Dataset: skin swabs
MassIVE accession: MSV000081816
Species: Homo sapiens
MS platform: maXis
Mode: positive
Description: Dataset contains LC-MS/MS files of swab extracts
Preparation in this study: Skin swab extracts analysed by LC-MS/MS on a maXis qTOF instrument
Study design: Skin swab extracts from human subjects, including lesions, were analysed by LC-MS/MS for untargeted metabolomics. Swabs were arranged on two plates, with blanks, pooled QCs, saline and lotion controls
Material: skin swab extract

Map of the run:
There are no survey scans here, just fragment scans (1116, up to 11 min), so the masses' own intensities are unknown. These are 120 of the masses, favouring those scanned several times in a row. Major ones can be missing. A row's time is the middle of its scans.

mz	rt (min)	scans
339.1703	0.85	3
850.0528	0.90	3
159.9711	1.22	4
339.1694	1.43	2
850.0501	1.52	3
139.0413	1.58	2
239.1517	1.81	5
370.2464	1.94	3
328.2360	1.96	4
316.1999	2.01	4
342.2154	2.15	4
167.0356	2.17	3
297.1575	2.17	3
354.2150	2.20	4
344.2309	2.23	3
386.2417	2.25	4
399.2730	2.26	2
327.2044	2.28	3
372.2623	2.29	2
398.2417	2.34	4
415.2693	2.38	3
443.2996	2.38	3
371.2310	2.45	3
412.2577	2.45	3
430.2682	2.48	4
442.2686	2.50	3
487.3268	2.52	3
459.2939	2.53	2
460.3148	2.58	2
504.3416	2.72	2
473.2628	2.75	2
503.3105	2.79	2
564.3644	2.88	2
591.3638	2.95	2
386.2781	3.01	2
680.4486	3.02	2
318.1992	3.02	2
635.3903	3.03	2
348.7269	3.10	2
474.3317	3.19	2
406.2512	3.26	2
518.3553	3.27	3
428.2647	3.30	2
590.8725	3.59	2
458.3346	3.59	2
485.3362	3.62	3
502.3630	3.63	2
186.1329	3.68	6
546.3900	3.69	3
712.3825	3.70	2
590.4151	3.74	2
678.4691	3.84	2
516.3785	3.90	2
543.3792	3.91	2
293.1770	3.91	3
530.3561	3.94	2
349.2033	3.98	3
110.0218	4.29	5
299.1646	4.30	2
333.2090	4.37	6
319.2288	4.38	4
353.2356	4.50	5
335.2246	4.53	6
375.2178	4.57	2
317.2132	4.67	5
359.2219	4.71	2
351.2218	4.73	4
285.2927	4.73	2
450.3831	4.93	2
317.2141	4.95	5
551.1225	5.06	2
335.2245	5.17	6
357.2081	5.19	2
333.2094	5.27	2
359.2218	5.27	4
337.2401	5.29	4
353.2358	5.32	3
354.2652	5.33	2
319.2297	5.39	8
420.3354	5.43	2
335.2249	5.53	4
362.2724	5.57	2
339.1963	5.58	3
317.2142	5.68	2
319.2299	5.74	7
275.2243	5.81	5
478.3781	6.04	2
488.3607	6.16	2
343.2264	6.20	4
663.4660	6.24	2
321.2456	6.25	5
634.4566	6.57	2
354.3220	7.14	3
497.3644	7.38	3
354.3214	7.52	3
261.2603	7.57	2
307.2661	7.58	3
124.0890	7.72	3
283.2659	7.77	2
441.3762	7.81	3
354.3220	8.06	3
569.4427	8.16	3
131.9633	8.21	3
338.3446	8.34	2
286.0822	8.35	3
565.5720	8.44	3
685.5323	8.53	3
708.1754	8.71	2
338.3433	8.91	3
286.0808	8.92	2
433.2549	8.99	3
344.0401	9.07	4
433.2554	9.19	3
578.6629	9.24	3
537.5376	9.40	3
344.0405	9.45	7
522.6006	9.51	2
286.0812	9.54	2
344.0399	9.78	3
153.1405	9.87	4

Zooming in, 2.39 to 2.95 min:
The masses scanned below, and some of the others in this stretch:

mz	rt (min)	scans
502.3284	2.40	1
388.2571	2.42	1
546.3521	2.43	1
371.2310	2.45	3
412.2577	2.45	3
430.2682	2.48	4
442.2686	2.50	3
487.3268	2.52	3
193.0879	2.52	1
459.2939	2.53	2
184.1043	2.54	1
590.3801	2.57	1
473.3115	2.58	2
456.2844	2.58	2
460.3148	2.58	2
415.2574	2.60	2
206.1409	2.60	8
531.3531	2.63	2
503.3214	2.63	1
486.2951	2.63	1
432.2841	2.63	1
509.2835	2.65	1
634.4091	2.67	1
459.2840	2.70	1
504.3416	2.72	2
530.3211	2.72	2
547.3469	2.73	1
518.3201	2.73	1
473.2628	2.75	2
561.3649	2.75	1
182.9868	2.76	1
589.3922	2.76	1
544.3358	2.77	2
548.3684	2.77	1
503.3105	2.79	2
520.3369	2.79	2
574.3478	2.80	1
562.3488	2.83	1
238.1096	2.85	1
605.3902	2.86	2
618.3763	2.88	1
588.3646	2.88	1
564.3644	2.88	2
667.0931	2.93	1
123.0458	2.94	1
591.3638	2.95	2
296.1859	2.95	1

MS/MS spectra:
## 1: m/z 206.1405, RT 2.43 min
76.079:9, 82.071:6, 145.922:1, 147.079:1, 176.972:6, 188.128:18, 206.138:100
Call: Best ion formula, uncertain: C9H20NO4+. This scan alone may not settle the call.

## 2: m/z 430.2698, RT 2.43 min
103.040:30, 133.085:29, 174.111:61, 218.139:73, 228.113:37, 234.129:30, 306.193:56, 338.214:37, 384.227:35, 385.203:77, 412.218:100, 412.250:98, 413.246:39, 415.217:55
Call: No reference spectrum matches. No confident formula. Precursor loses NH3 to 413.246, C2H6O to 384.227.

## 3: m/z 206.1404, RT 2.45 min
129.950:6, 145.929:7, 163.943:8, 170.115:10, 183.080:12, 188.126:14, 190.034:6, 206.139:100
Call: The ion is C9H20NO4+. This scan alone may not settle the call.

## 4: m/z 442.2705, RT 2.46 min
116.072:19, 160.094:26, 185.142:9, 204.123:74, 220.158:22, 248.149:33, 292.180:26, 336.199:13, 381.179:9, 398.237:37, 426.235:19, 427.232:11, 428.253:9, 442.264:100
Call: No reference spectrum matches. No confident formula. By mass alone: 116.072 C5H10NO2+.

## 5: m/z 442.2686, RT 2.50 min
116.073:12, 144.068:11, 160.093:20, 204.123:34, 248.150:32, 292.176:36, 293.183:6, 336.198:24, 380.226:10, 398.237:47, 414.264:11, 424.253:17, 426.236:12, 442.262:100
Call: Best ion formula, uncertain: C19H40NO10+. This scan alone may not settle the call.
Possible structures for C19H39NO10 [M+H]+ (probability):
  O=CN(CCOCCOCCOCCO)CCOCCOCCOCCOCCO (in silico), p=0.12
  other, p=0.88
Fragment ions:
  204.123: C9H18NO4+
  248.150: C11H22NO5+
  292.176: C13H26NO6+
  336.198: C15H30NO7+
  380.226: C17H34NO8+ loss of C2H6O2
  398.237: C17H36NO9+ loss of C2H4O
  424.253: C19H38NO9+ loss of H2O
  426.236: C18H36NO10+ loss of CH4
  442.262: C19H40NO10+ (precursor)

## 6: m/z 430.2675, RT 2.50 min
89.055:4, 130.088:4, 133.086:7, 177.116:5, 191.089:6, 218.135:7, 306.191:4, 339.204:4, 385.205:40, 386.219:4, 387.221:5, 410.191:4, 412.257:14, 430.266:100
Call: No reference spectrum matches. No confident formula. Precursor loses H2O to 412.257, C3H9NO2 to 339.204.

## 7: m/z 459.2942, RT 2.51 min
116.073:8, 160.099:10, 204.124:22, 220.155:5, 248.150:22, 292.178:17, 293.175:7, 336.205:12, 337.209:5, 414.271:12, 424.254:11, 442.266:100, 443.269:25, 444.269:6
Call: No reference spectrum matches. Formula candidates: C25H39N4O4+, score 0.29. Precursor loses NH3 to 442.266, H2O + NH3 to 424.254, CH3NO to 414.271.

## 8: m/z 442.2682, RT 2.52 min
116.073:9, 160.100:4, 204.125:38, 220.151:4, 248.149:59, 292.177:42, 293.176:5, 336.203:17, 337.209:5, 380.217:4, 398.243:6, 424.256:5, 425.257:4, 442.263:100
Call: Likely formula C19H39NO10 ([M+H]+, ion C19H40NO10+). This scan alone may not settle the call.
Possible structures for C19H39NO10 [M+H]+ (probability):
  O=CN(CCOCCOCCOCCO)CCOCCOCCOCCOCCO (in silico), p=0.13
  other, p=0.87
Fragment ions:
  248.149: C11H22NO5+
  292.177: C13H26NO6+
  293.176: C17H25O4+
  336.203: C15H30NO7+
  424.256: C19H38NO9+ loss of H2O
  442.263: C19H40NO10+ (precursor)

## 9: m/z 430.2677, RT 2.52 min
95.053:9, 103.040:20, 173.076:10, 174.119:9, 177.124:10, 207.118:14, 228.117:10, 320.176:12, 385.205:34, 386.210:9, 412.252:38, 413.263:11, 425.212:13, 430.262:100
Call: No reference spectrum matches. No confident formula.

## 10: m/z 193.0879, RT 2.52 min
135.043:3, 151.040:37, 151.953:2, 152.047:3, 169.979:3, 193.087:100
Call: The ion is C11H13O3+.
Fragment ions:
  135.043: C8H7O2+ loss of C3H6O
  151.040: C8H7O3+ loss of C3H6
  193.087: C11H13O3+ (precursor)

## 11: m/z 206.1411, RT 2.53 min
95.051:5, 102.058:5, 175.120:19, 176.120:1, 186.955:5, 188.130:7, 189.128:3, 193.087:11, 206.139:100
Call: The ion is C9H20NO4+. This scan alone may not settle the call.

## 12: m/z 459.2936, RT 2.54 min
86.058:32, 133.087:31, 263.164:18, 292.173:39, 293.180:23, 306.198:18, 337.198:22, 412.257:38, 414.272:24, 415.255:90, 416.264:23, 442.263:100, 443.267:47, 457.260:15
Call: Appears at about the same time as scan 8, and the two masses fit one molecule, C19H39NO10, as [M+H]+ there and [M+NH4]+ here. From this scan alone: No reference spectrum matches. No confident formula. Precursor loses CH3NO to 414.272.

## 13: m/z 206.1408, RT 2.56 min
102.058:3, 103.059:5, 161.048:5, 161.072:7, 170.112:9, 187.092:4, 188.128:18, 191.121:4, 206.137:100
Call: The ion is C9H20NO4+. This scan alone may not settle the call.

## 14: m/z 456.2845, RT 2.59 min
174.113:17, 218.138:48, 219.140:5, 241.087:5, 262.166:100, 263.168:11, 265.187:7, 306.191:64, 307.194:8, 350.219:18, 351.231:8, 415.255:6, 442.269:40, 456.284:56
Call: Best ion formula, uncertain: C20H42NO10+. Another ion of the same compound would help confirm this.
Fragment ions:
  174.113: C8H16NO3+
  218.138: C10H20NO4+
  241.087: C15H13O3+
  262.166: C12H24NO5+
  306.191: C14H28NO6+
  350.219: C16H32NO7+
  415.255: C18H39O10+ loss of C2H3N
  442.269: C19H40NO10+ loss of CH2
  456.284: C20H42NO10+ (precursor)

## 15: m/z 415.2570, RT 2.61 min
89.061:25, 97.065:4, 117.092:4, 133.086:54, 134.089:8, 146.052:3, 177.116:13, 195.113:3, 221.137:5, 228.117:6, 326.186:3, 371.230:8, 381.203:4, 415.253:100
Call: Likely Nonaethylene glycol, OCCOCCOCCOCCOCCOCCOCCOCCOCCO (C18H38O10, [M+H]+). This scan alone may not settle the call.
Possible structures for C18H38O10 [M+H]+ (probability):
  Nonaethylene glycol, OCCOCCOCCOCCOCCOCCOCCOCCOCCO, p=0.74
  OCCOCCOCCOCC(COCCO)COCCOCCOCCO, p=0.08
  other, p=0.18
Fragment ions:
  89.061: C4H9O2+
  97.065: C6H9O+
  117.092: C6H13O2+
  133.086: C6H13O3+
  221.137: C10H21O5+
  371.230: C16H35O9+ loss of C2H4O
  415.253: C18H39O10+ (precursor)

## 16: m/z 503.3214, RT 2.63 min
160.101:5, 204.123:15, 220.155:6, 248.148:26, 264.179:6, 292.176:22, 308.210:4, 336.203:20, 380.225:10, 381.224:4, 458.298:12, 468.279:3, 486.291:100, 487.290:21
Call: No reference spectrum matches. No confident formula. Precursor loses NH3 to 486.291, CH3NO to 458.298.

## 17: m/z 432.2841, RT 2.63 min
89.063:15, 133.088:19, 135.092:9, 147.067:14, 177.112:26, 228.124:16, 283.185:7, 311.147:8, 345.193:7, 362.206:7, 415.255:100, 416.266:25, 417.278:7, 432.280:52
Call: Appears at about the same time as scan 15, and together they fit one molecule, C18H38O10, as [M+H]+ there and [M+NH4]+ here. Tentatively Nonaethylene glycol, OCCOCCOCCOCCOCCOCCOCCOCCOCCO or a related isomer (C18H38O10, [M+NH4]+). This spectrum alone may not be enough to confirm it.
Possible structures for C18H38O10 [M+NH4]+ (probability):
  Nonaethylene glycol, OCCOCCOCCOCCOCCOCCOCCOCCOCCO, p=0.48
  other, p=0.52
Fragment ions:
  177.112: C8H17O4+
  228.124: C11H18NO4+
  415.255: C18H39O10+ loss of NH3
  432.280: C18H42NO10+ (precursor)

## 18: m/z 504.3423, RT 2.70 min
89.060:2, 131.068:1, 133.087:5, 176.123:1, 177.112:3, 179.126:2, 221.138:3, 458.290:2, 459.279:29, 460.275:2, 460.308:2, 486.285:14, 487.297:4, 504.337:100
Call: Best ion formula, uncertain: C22H50NO11+. This spectrum alone may not be enough to confirm it.
Fragment ions:
  89.060: C4H9O2+
  131.068: C6H11O3+
  133.087: C6H13O3+
  177.112: C8H17O4+
  179.126: C8H19O4+
  221.138: C10H21O5+
  458.290: C20H44NO10+ loss of C2H6O
  459.279: C20H43O11+ loss of C2H7N
  460.275: C19H42NO11+ loss of C3H8
  504.337: C22H50NO11+ (precursor)

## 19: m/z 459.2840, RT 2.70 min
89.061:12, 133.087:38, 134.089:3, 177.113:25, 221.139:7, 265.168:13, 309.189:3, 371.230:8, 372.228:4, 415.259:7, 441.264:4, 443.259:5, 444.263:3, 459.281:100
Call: The ion is C20H43O11+.
Fragment ions:
  89.061: C4H9O2+
  133.087: C6H13O3+
  177.113: C8H17O4+
  221.139: C10H21O5+
  309.189: C14H29O7+
  371.230: C16H35O9+ loss of C4H8O2
  441.264: C20H41O10+ loss of H2O
  459.281: C20H43O11+ (precursor)

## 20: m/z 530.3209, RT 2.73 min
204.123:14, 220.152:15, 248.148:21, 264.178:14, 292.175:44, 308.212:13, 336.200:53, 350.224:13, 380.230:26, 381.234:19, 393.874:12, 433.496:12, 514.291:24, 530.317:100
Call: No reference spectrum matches. Formula candidates: C25H50NNaO7P+, score 0.29; C27H49NO7P+, score 0.11.

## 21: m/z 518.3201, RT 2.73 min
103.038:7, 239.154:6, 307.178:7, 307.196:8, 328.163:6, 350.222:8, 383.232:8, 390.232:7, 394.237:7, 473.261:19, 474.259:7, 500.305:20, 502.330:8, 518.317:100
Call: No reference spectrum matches. No confident formula. Precursor loses H2O to 500.305, C2H7N to 473.261. By mass alone: 103.038 C4H7O3+.

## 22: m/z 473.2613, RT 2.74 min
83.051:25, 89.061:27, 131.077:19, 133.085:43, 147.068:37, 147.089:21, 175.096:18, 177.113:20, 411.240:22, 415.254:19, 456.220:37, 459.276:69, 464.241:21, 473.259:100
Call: Best ion formula, uncertain: C20H41O12+. This scan alone may not settle the call. Much of the strong signal is not assigned to this ion.

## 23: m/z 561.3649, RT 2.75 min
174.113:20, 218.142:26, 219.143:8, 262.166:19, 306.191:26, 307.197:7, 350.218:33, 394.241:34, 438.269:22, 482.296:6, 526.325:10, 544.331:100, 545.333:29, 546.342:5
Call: Best ion formula, uncertain: C24H53N2O12+.
Possible structures for C24H49NO12 [M+NH4]+ (probability):
  CC(=O)NCCOCCOCCOCCOCCOCCOCCOCCOCCOCCOCCO (in silico), p=0.12
  CC(=O)N(CCOCCOCCOCCOCCO)CCOCCOCCOCCOCCOCCO (in silico), p=0.04
  other, p=0.84
Fragment ions:
  174.113: C8H16NO3+
  262.166: C12H24NO5+
  306.191: C14H28NO6+
  482.296: C22H44NO10+
  526.325: C24H48NO11+ loss of H2O + NH3
  544.331: C24H50NO12+ loss of NH3

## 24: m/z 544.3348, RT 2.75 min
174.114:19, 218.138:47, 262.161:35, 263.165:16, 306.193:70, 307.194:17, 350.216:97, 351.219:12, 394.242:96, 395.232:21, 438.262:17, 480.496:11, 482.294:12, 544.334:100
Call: Best ion formula, uncertain: C24H50NO12+. Another ion of the same compound would help confirm this.
Fragment ions:
  174.114: C8H16NO3+
  218.138: C10H20NO4+
  262.161: C19H20N+
  306.193: C14H28NO6+
  350.216: C16H32NO7+
  394.242: C18H36NO8+
  482.294: C22H44NO10+ loss of C2H6O2
  544.334: C24H50NO12+ (precursor)

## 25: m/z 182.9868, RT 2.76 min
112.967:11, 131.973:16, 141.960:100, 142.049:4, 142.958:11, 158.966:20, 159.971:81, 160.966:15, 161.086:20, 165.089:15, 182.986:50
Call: Likely inorganic or metal-containing ion. This scan alone may not settle the call.

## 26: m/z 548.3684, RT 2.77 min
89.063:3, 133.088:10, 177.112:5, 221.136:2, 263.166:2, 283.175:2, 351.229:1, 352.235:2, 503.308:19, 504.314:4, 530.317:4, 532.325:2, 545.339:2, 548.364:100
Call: Best ion formula, uncertain: C24H54NO12+. This scan alone may not settle the call.
Fragment ions:
  177.112: C8H17O4+
  221.136: C10H21O5+
  283.175: C12H27O7+
  503.308: C22H47O12+ loss of C2H7N
  548.364: C24H54NO12+ (precursor)

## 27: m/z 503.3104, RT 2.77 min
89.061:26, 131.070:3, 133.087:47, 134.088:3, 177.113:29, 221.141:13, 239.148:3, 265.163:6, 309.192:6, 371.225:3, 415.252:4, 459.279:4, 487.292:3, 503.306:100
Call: Level 3: C22H46O12 | [M+H]+ | undecaethylene glycol or isomer | OCCOCCOCCOCCOCCOCCOCCOCCOCCOCCOCCO.
Fragment ions:
  89.061: C4H9O2+
  131.070: C6H11O3+
  133.087: C6H13O3+
  177.113: C8H17O4+
  239.148: C10H23O6+
  265.163: C12H25O6+
  503.306: C22H47O12+ (precursor)

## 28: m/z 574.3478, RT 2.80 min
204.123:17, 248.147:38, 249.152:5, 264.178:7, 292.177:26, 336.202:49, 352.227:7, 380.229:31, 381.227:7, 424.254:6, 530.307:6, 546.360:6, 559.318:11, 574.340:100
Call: Best ion formula, uncertain: C25H52NO13+. This spectrum alone may not be enough to confirm it.
Fragment ions:
  204.123: C9H18NO4+
  248.147: C11H22NO5+
  264.178: C12H26NO5+
  292.177: C13H26NO6+
  336.202: C15H30NO7+
  380.229: C17H34NO8+
  424.254: C19H38NO9+
  574.340: C25H52NO13+ (precursor)

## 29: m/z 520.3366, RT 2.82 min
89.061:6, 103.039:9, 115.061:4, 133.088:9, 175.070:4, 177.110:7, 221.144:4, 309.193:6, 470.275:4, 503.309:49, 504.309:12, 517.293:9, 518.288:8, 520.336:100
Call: Comes out with scan 27, and together they fit one molecule, C22H46O12, as [M+H]+ there and [M+NH4]+ here. Going by this scan only: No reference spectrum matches. Formula candidates: C26H51NO7P+, score 0.71. If C26H51NO7P+: peaks explained: 504.309 C25H47NO7P+, 503.309 C26H48O7P+, 103.039 C4H7O3+. Precursor loses NH3 to 503.309.

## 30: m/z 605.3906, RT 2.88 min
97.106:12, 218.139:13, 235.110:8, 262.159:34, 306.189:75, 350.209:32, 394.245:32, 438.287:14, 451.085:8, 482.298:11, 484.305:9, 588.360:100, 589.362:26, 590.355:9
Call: Best ion formula, uncertain: C26H57N2O13+. Another ion of the same compound would help confirm this.
Fragment ions:
  218.139: C10H20NO4+
  235.110: C17H15O+
  262.159: C19H20N+
  306.189: C14H28NO6+
  484.305: C22H46NO10+
  588.360: C26H54NO13+ loss of NH3

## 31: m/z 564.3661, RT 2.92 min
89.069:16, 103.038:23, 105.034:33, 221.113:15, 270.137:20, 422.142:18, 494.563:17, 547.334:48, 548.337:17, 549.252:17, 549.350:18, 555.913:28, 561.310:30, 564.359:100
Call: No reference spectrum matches. No confident formula. By mass alone: 103.038 C4H7O3+, 89.069 C3H9N2O+.

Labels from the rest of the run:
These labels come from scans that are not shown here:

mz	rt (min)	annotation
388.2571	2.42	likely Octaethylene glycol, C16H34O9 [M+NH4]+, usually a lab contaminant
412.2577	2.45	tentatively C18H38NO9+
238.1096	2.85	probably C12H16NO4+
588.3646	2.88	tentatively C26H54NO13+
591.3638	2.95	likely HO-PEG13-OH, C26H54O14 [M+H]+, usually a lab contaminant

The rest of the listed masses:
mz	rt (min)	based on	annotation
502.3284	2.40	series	probably an ethoxylated polymer, one of a series with steps of C2H4O
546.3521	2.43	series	probably an ethoxylated polymer, one of a series with steps of C2H4O
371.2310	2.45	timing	probably [M+H]+ of the molecule that gives 388.2571 (likely Octaethylene glycol), usually a lab contaminant
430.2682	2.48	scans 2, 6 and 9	not assigned
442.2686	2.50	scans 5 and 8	probably C19H39NO10 [M+H]+, in a PEG-type series, so probably a contaminant
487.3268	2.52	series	probably an ethoxylated polymer, one of a series with steps of C2H4O
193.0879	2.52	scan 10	C11H13O3+
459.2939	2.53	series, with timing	probably [M+NH4]+ of the molecule that gives 442.2686 (C19H39NO10), in a PEG-type series, so probably a contaminant
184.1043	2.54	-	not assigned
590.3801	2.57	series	probably an ethoxylated polymer, one of a series with steps of C2H4O
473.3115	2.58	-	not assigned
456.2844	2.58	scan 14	tentatively C20H42NO10+
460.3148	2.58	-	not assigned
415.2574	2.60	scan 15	likely Nonaethylene glycol, C18H38O10 [M+H]+, usually a lab contaminant
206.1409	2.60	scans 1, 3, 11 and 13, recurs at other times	tentatively C9H20NO4+ (perhaps background, or a peak's tail)
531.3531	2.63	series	probably an ethoxylated polymer, one of a series with steps of C2H4O
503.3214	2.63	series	probably an ethoxylated polymer, one of a series with steps of C2H4O
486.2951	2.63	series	probably an ethoxylated polymer, one of a series with steps of C2H4O
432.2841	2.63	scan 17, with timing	probably [M+NH4]+ of the molecule that gives 415.2574 (likely Nonaethylene glycol), usually a lab contaminant
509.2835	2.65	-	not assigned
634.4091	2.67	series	probably an ethoxylated polymer, one of a series with steps of C2H4O
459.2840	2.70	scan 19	C20H43O11+, in a PEG-type series, so probably a contaminant
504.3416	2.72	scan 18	tentatively C22H50NO11+
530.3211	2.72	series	probably an ethoxylated polymer, one of a series with steps of C2H4O
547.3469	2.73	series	probably an ethoxylated polymer, one of a series with steps of C2H4O
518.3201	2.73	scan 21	not assigned
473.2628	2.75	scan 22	tentatively C20H41O12+ (the spectrum may be mixed)
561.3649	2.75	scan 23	tentatively C24H53N2O12+
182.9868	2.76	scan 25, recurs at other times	probably an inorganic or metal-containing ion (perhaps background, or a peak's tail)
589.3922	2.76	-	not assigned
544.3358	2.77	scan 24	tentatively C24H50NO12+
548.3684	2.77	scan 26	tentatively C24H54NO12+
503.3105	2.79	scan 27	tentatively undecaethylene glycol or an isomer, C22H46O12 [M+H]+, usually a lab contaminant
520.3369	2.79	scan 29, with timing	probably [M+NH4]+ of the molecule that gives 503.3105 (tentatively undecaethylene glycol or an isomer), usually a lab contaminant
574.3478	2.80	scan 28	tentatively C25H52NO13+, in a PEG-type series, so probably a contaminant
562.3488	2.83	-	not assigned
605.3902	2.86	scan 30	tentatively C26H57N2O13+
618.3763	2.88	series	probably an ethoxylated polymer, one of a series with steps of C2H4O
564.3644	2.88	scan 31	not assigned
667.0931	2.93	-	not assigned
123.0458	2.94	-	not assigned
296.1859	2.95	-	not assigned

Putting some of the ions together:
- At 2.42 min, 2 masses probably come from one molecule, likely Octaethylene glycol (C16H34O9), usually a lab contaminant: 388.2571 [M+NH4]+ and 371.2310 [M+H]+.
- At 2.50 min, 2 masses probably come from one molecule, C19H39NO10, in a PEG-type series, so probably a contaminant: 442.2686 [M+H]+ and 459.2939 [M+NH4]+.
- At 2.60 min, 2 masses probably come from one molecule, likely Nonaethylene glycol (C18H38O10), usually a lab contaminant: 415.2574 [M+H]+ and 432.2841 [M+NH4]+.
- At 2.79 min, 2 masses probably come from one molecule, tentatively undecaethylene glycol or an isomer (C22H46O12), usually a lab contaminant: 503.3105 [M+H]+ and 520.3369 [M+NH4]+.